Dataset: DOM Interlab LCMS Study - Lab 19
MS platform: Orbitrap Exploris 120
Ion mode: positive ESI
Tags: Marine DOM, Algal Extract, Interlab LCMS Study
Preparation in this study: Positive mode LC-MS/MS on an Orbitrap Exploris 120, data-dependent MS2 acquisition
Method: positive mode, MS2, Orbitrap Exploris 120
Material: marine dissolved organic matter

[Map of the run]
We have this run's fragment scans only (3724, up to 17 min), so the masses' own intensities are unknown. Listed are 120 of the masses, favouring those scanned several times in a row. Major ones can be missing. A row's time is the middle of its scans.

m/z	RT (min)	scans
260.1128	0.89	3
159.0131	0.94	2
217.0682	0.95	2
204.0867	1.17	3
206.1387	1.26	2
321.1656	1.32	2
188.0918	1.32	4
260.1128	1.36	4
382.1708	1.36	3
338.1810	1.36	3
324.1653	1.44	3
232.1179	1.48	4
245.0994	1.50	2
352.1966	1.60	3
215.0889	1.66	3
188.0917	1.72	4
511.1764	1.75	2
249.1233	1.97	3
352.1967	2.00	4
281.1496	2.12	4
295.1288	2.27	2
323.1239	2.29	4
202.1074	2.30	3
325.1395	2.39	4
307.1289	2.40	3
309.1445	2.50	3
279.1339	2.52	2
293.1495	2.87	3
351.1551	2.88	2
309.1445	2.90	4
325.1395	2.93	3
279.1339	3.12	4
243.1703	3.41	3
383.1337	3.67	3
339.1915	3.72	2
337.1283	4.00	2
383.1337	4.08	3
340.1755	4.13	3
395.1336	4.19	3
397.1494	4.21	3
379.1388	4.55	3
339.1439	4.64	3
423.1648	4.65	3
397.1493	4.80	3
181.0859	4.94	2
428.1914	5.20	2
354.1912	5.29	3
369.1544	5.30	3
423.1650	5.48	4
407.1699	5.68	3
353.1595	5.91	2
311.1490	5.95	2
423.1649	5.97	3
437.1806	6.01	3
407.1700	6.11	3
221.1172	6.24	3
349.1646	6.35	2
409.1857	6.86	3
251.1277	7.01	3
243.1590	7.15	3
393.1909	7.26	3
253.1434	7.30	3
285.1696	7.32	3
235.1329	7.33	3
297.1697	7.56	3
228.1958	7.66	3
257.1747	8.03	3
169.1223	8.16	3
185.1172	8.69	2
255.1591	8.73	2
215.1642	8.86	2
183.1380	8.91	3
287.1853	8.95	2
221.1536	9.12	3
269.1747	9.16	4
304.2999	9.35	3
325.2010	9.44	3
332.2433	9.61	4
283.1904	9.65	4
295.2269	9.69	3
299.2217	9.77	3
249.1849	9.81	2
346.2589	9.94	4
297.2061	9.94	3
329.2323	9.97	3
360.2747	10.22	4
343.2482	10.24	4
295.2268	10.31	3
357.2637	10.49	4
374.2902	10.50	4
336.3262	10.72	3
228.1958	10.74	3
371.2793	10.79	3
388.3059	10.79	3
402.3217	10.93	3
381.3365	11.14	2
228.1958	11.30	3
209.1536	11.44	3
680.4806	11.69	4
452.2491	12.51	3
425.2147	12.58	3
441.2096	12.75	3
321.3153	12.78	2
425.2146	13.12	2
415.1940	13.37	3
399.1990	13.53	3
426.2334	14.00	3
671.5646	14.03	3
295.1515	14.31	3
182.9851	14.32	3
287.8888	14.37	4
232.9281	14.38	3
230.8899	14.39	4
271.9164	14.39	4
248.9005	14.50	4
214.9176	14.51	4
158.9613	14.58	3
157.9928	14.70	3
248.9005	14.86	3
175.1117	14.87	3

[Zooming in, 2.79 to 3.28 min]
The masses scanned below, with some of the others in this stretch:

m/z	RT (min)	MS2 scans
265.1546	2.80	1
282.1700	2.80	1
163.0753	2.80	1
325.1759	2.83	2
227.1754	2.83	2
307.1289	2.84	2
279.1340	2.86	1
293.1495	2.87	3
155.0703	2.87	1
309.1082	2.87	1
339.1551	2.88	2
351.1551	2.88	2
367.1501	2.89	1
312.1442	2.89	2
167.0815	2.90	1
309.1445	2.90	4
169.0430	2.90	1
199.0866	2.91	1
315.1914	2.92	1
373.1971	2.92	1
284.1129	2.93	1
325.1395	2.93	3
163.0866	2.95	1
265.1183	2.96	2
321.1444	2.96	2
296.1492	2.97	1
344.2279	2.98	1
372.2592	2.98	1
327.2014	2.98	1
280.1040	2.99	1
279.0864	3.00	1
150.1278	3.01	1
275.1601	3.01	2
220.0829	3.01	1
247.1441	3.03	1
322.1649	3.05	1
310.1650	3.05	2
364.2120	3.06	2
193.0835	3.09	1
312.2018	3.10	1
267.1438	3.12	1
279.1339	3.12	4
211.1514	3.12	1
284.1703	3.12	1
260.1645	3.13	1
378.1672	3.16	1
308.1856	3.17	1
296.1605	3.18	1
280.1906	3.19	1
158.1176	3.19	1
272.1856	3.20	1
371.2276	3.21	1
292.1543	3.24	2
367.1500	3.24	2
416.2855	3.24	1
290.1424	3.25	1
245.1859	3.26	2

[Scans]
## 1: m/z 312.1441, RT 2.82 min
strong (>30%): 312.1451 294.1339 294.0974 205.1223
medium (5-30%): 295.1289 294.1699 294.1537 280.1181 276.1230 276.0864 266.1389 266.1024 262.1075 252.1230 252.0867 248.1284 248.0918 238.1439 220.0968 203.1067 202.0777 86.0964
Ion C15H22NO6+, likely [M+H]+ of C15H21NO6; structure open. (p = 0.86).
Structure candidates for C15H21NO6 [M+H]+, most likely first:
Domoic acid, CC(=CC=CC(C)C(=O)O)C1CNC(C(=O)O)C1CC(=O)O (38%)
something else (62%)
Assigned peaks:
86.0964 = C5H12N+
203.1067 = C13H15O2+
205.1223 = C13H17O2+
220.0968 = C12H14NO3+ (loss of C3H8O3)
238.1439 = C13H20NO3+ (loss of C2H2O3)
248.0918 = C13H14NO4+
248.1284 = C14H18NO3+ (loss of CH2O2 + H2O)
252.0867 = C12H14NO5+ (loss of C3H8O)
252.1230 = C13H18NO4+ (loss of C2H4O2)
262.1075 = C14H16NO4+
266.1024 = C13H16NO5+ (loss of C2H6O)
266.1389 = C14H20NO4+ (loss of CH2O2)
276.1230 = C15H18NO4+ (loss of 2 H2O)
280.1181 = C14H18NO5+ (loss of CH4O)
294.1339 = C15H20NO5+ (loss of H2O)
312.1451 = C15H22NO6+ (precursor)

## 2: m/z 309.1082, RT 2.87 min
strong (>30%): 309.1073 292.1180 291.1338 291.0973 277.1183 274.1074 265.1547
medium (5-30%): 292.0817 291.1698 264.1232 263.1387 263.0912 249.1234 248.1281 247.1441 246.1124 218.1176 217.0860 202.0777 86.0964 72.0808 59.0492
Tentative composition C14H17N2O6+. The call may need more than this one scan.

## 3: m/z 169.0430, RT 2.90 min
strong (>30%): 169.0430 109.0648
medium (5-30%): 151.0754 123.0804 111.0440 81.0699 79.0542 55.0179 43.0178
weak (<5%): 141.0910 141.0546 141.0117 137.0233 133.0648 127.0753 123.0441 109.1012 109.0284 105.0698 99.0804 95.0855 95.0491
Fragments with one fitting formula: 109.0648 C7H9O+, 105.0698 C8H9+, 95.0491 C6H7O+, 81.0699 C6H9+, 79.0542 C6H7+, 55.0179 C3H3O+, 43.0178 C2H3O+.

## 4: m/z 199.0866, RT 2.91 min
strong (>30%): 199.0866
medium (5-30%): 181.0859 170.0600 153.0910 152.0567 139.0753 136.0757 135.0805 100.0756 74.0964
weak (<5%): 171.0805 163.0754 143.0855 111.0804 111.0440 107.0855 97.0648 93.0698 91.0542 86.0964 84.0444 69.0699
Tentative composition C12H11N2O+. This scan alone may not settle the call.

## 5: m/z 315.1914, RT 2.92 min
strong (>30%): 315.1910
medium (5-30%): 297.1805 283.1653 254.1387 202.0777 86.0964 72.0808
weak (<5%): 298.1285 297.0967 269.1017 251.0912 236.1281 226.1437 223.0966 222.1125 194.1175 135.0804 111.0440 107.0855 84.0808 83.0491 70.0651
Precursor loses H2O to 297.1805, CH4O to 283.1653. Fragments with one fitting formula: 135.0804 C9H11O+, 111.0440 C6H7O2+, 107.0855 C8H11+, 86.0964 C5H12N+, 84.0808 C5H10N+, 83.0491 C5H7O+, 72.0808 C4H10N+, 70.0651 C4H8N+. Commonly read as 86.0964 (leucine or isoleucine immonium), 84.0808 (lysine or pipecolate immonium), 70.0651 (proline immonium), though other structures fit.

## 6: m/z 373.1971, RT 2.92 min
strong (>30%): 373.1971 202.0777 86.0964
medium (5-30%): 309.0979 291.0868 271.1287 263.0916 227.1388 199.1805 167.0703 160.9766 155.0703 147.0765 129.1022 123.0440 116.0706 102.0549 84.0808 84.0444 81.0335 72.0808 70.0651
Precursor loses C6H10O4 to 227.1388. Fragments with one fitting formula: 167.0703 C9H11O3+, 155.0703 C8H11O3+, 147.0765 C5H11N2O3+, 129.1022 C6H13N2O+, 123.0440 C7H7O2+, 116.0706 C5H10NO2+, 102.0549 C4H8NO2+, 86.0964 C5H12N+, 84.0808 C5H10N+, 84.0444 C4H6NO+, 81.0335 C5H5O+, 72.0808 C4H10N+, 70.0651 C4H8N+. Commonly read as 86.0964 (leucine or isoleucine immonium), 84.0808 (lysine or pipecolate immonium), 84.0444 (glutamate or glutamine fragment), though other structures fit.

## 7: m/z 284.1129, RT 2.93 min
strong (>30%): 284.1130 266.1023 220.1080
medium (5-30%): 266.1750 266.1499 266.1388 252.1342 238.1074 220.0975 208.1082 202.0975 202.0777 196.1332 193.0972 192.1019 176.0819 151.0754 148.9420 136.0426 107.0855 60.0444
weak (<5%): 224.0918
Ion C13H18NO6+, likely [M+H]+ of C13H17NO6; structure open. (p = 0.89).
Assigned peaks:
60.0444 = C2H6NO+
107.0855 = C8H11+
151.0754 = C9H11O2+
192.1019 = C11H14NO2+ (loss of C2H4O4)
196.1332 = C11H18NO2+ (loss of C2O4)
220.0975 = C12H14NO3+ (loss of CH2O2 + H2O)
224.0918 = C11H14NO4+ (loss of C2H4O2)
238.1074 = C12H16NO4+ (loss of CH2O2)
266.1023 = C13H16NO5+ (loss of H2O)
284.1130 = C13H18NO6+ (precursor)

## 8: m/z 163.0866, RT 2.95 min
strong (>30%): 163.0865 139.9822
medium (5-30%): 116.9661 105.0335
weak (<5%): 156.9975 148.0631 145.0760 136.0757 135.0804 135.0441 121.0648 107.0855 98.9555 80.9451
Tentative composition C9H11N2O+.

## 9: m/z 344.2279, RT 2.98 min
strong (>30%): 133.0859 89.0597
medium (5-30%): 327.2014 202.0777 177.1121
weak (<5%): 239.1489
C14H30O8, seen as [M+NH4]+; assigned to heptaethylene glycol, OCCOCCOCCOCCOCCOCCOCCO. (p = 0.95). Likely class: Organooxygen compounds.
Structure candidates for C14H30O8 [M+NH4]+, most likely first:
heptaethylene glycol, OCCOCCOCCOCCOCCOCCOCCO (95%)
something else (5%)
Assigned peaks:
89.0597 = C4H9O2+
133.0859 = C6H13O3+
177.1121 = C8H17O4+
327.2014 = C14H31O8+ (loss of NH3)

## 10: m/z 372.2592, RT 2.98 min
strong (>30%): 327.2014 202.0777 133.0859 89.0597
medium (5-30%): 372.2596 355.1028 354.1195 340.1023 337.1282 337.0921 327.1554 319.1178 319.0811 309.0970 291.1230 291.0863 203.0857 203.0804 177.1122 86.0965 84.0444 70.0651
Ion C16H38NO8+, likely [M+NH4]+ of C16H34O8; structure open. (p = 0.79).
Assigned peaks:
89.0597 = C4H9O2+
133.0859 = C6H13O3+
177.1122 = C8H17O4+
327.2014 = C14H31O8+ (loss of C2H7N)
372.2596 = C16H38NO8+ (precursor)

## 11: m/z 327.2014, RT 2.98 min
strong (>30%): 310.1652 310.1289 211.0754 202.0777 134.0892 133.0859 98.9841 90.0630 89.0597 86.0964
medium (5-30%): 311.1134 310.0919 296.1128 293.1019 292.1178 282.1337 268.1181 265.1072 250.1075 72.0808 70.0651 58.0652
Elutes with scan 9, and the two masses fit one molecule, C14H30O8, as [M+NH4]+ there and [M+H]+ here. Going by this scan only: Fragments with one fitting formula: 133.0859 C6H13O3+, 89.0597 C4H9O2+, 86.0964 C5H12N+, 72.0808 C4H10N+, 70.0651 C4H8N+, 58.0652 C3H8N+. Commonly read as 133.0859 (polyethylene glycol unit), 89.0597 (polyethylene glycol unit), 86.0964 (leucine or isoleucine immonium), though other structures fit.

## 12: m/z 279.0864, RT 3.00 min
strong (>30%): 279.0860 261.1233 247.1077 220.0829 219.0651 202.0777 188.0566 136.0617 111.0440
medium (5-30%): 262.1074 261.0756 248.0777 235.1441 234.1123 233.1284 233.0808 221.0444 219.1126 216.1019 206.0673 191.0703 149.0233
Tentative composition C14H15O6+.

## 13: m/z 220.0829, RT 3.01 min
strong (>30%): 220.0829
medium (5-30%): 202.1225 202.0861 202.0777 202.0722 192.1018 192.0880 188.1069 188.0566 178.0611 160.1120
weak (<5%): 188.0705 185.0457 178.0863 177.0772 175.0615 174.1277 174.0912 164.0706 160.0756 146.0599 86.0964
Tentative composition C9H10N5O2+. The call may need more than this one scan.

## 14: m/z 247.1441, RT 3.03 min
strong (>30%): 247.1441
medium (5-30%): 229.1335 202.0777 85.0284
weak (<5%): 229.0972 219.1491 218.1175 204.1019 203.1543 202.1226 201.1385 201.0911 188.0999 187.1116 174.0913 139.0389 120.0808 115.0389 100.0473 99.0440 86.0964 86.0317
Tentative composition C14H19N2O2+. May be an in-source fragment. (p = 0.76).
Assigned peaks:
85.0284 = C4H5O2+
86.0964 = C5H12N+
99.0440 = C5H7O2+
120.0808 = C8H10N+
174.0913 = C11H12NO+ (loss of C3H7NO)
187.1116 = C13H15O+ (loss of CH4N2O)
201.0911 = C13H13O2+ (loss of CH6N2)
201.1385 = C13H17N2+ (loss of CH2O2)
202.1226 = C13H16NO+ (loss of CH3NO)
203.1543 = C13H19N2+ (loss of CO2)
204.1019 = C12H14NO2+ (loss of C2H5N)
218.1175 = C13H16NO2+ (loss of CH3N)
219.1491 = C13H19N2O+ (loss of CO)
229.1335 = C14H17N2O+ (loss of H2O)
247.1441 = C14H19N2O2+ (precursor)

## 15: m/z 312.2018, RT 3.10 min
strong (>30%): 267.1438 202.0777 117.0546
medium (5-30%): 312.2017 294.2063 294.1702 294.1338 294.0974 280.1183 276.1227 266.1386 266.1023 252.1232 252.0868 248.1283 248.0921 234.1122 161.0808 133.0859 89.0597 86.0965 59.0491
Ion C13H30NO7+, likely [M+NH4]+ of C13H26O7; structure open. (p = 0.72).
Assigned peaks:
59.0491 = C3H7O+
89.0597 = C4H9O2+
117.0546 = C5H9O3+
133.0859 = C6H13O3+
161.0808 = C7H13O4+
267.1438 = C11H23O7+ (loss of C2H7N)
312.2017 = C13H30NO7+ (precursor)

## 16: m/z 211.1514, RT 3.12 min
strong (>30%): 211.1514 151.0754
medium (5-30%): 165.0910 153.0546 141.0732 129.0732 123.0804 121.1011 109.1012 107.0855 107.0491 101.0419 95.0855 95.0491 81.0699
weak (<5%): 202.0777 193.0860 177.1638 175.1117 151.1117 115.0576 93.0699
Tentative composition C13H23S+.

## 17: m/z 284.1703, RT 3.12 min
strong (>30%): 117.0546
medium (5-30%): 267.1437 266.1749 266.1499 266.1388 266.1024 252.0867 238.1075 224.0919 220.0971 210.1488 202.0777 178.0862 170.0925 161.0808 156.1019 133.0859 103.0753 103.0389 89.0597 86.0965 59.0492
Formula candidates: C11H26NO7+ 0.76. If C11H26NO7+: assigned ions: 267.1437 C11H23O7+, 156.1019 C8H14NO2+, 133.0859 C6H13O3+, 117.0546 C5H9O3+, 103.0753 C5H11O2+, 103.0389 C4H7O3+, 89.0597 C4H9O2+, 59.0492 C3H7O+. Precursor loses NH3 to 267.1437.

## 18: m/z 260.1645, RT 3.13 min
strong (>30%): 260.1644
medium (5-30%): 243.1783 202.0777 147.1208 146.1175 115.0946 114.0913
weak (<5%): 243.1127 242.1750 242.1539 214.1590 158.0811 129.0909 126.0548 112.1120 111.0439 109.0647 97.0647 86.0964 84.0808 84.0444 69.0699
Tentative composition C16H22NO2+. This scan alone may not settle the call.

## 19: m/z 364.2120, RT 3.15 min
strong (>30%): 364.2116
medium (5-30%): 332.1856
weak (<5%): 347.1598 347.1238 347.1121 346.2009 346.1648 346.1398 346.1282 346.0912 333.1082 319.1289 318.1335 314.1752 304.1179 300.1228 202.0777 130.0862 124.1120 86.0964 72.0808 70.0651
Ion C20H30NO5+, likely [M+H]+ of C20H29NO5; structure open. (p = 0.84).
Assigned peaks:
70.0651 = C4H8N+
72.0808 = C4H10N+
86.0964 = C5H12N+
124.1120 = C8H14N+
130.0862 = C6H12NO2+
314.1752 = C19H24NO3+
332.1856 = C19H26NO4+ (loss of CH4O)
346.2009 = C20H28NO4+ (loss of H2O)
364.2116 = C20H30NO5+ (precursor)

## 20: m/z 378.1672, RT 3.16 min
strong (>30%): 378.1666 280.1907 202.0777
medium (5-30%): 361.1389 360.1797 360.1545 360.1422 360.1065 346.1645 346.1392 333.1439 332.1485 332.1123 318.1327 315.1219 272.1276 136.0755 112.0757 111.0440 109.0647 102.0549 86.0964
Formula candidates: C16H29NO7P+ 0.14. Precursor loses H3PO4 to 280.1907. Fragments with one fitting formula: 136.0755 C8H10NO+, 112.0757 C6H10NO+, 111.0440 C6H7O2+, 109.0647 C7H9O+, 102.0549 C4H8NO2+, 86.0964 C5H12N+.

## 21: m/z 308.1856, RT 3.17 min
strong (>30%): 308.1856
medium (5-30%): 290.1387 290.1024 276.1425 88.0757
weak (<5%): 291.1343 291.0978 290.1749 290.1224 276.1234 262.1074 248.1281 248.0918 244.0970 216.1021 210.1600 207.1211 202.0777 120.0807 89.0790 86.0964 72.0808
Tentative composition C17H26NO4+. This scan alone may not settle the call.

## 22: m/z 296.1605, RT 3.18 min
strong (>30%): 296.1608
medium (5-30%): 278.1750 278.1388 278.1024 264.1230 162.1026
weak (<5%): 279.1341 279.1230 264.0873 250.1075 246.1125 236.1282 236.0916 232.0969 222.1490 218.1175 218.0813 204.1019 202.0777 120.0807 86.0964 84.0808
Tentative composition C14H22N3O4+. This ion alone may not settle the call. (p = 0.78).
Assigned peaks:
84.0808 = C5H10N+
86.0964 = C5H12N+
120.0807 = C8H10N+
162.1026 = C9H12N3+
204.1019 = C12H14NO2+ (loss of C2H8N2O2)
218.0813 = C12H12NO3+
218.1175 = C13H16NO2+ (loss of CH6N2O2)
222.1490 = C13H20NO2+ (loss of CH2N2O2)
232.0969 = C13H14NO3+
236.0916 = C12H14NO4+ (loss of C2H8N2)
236.1282 = C13H18NO3+ (loss of CH4N2O)
250.1075 = C13H16NO4+ (loss of CH6N2)
279.1341 = C14H19N2O4+ (loss of NH3)
296.1608 = C14H22N3O4+ (precursor)

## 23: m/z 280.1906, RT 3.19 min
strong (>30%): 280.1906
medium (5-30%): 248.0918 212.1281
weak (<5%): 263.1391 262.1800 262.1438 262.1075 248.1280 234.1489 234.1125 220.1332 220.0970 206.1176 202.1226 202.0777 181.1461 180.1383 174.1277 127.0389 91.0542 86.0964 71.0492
Tentative composition C16H26NO3+. (p = 0.72).
Assigned peaks:
71.0492 = C4H7O+
86.0964 = C5H12N+
91.0542 = C7H7+
127.0389 = C6H7O3+
174.1277 = C12H16N+
180.1383 = C11H18NO+
202.1226 = C13H16NO+
206.1176 = C12H16NO2+ (loss of C4H10O)
212.1281 = C11H18NO3+ (loss of C5H8)
220.1332 = C13H18NO2+ (loss of C3H8O)
234.1489 = C14H20NO2+ (loss of C2H6O)
262.1800 = C16H24NO2+ (loss of H2O)
280.1906 = C16H26NO3+ (precursor)

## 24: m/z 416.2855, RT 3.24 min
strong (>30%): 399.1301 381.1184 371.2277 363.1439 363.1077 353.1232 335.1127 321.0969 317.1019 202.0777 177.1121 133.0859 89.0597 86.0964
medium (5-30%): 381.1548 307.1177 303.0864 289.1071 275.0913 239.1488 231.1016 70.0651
Tentative composition C18H42NO9+. This scan alone may not settle the call.

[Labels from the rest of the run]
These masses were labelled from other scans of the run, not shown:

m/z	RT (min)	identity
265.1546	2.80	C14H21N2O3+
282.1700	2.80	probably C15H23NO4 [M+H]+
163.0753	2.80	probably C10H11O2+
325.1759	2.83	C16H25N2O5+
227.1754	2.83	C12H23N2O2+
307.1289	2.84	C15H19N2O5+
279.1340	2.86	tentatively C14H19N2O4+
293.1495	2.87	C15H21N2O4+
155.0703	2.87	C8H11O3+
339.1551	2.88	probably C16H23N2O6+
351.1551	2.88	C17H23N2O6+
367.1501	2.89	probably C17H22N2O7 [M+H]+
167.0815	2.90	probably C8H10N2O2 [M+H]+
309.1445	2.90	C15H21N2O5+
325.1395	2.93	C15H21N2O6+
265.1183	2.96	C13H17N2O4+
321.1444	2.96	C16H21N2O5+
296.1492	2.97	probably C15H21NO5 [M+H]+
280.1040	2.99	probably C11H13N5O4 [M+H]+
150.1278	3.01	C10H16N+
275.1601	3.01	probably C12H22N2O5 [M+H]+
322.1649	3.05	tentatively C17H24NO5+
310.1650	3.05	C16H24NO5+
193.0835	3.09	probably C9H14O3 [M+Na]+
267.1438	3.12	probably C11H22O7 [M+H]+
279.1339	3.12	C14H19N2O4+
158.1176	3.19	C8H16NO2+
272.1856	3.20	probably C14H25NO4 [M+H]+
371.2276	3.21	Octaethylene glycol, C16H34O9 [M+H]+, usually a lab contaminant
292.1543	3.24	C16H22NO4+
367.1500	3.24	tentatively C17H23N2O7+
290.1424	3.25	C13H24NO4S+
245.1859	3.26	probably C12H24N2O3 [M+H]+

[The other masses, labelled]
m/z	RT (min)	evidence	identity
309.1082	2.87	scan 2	tentatively C14H17N2O6+
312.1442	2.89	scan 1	probably C15H21NO6 [M+H]+
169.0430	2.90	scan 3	unknown
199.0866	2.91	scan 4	tentatively C12H11N2O+
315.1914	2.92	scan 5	unknown
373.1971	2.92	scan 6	unknown
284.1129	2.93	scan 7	probably C13H17NO6 [M+H]+
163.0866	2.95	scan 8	tentatively C9H11N2O+
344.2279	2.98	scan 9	heptaethylene glycol, C14H30O8 [M+NH4]+, usually a lab contaminant
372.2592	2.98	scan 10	probably C16H34O8 [M+NH4]+, in a PEG-type series, so probably a contaminant
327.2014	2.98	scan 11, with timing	probably [M+H]+ of the molecule that gives 344.2279 (heptaethylene glycol), usually a lab contaminant
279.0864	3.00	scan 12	tentatively C14H15O6+
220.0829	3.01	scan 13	tentatively C9H10N5O2+
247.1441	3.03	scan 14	tentatively C14H19N2O2+
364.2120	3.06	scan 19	probably C20H29NO5 [M+H]+
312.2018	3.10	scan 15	probably C13H26O7 [M+NH4]+
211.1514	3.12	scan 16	tentatively C13H23S+
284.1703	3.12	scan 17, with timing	probably [M+NH4]+ of the molecule that gives 267.1438 (C11H22O7)
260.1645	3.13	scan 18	tentatively C16H22NO2+
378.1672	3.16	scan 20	unknown
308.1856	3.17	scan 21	tentatively C17H26NO4+
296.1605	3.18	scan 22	tentatively C14H22N3O4+
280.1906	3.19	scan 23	tentatively C16H26NO3+
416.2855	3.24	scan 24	tentatively C18H42NO9+, in a PEG-type series, so probably a contaminant

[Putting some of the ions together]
- At 2.98 min, 2 masses probably come from one molecule, heptaethylene glycol (C14H30O8), usually a lab contaminant: 344.2279 [M+NH4]+ and 327.2014 [M+H]+.
- At 3.12 min, 2 masses probably come from one molecule, C11H22O7: 267.1438 [M+H]+ and 284.1703 [M+NH4]+.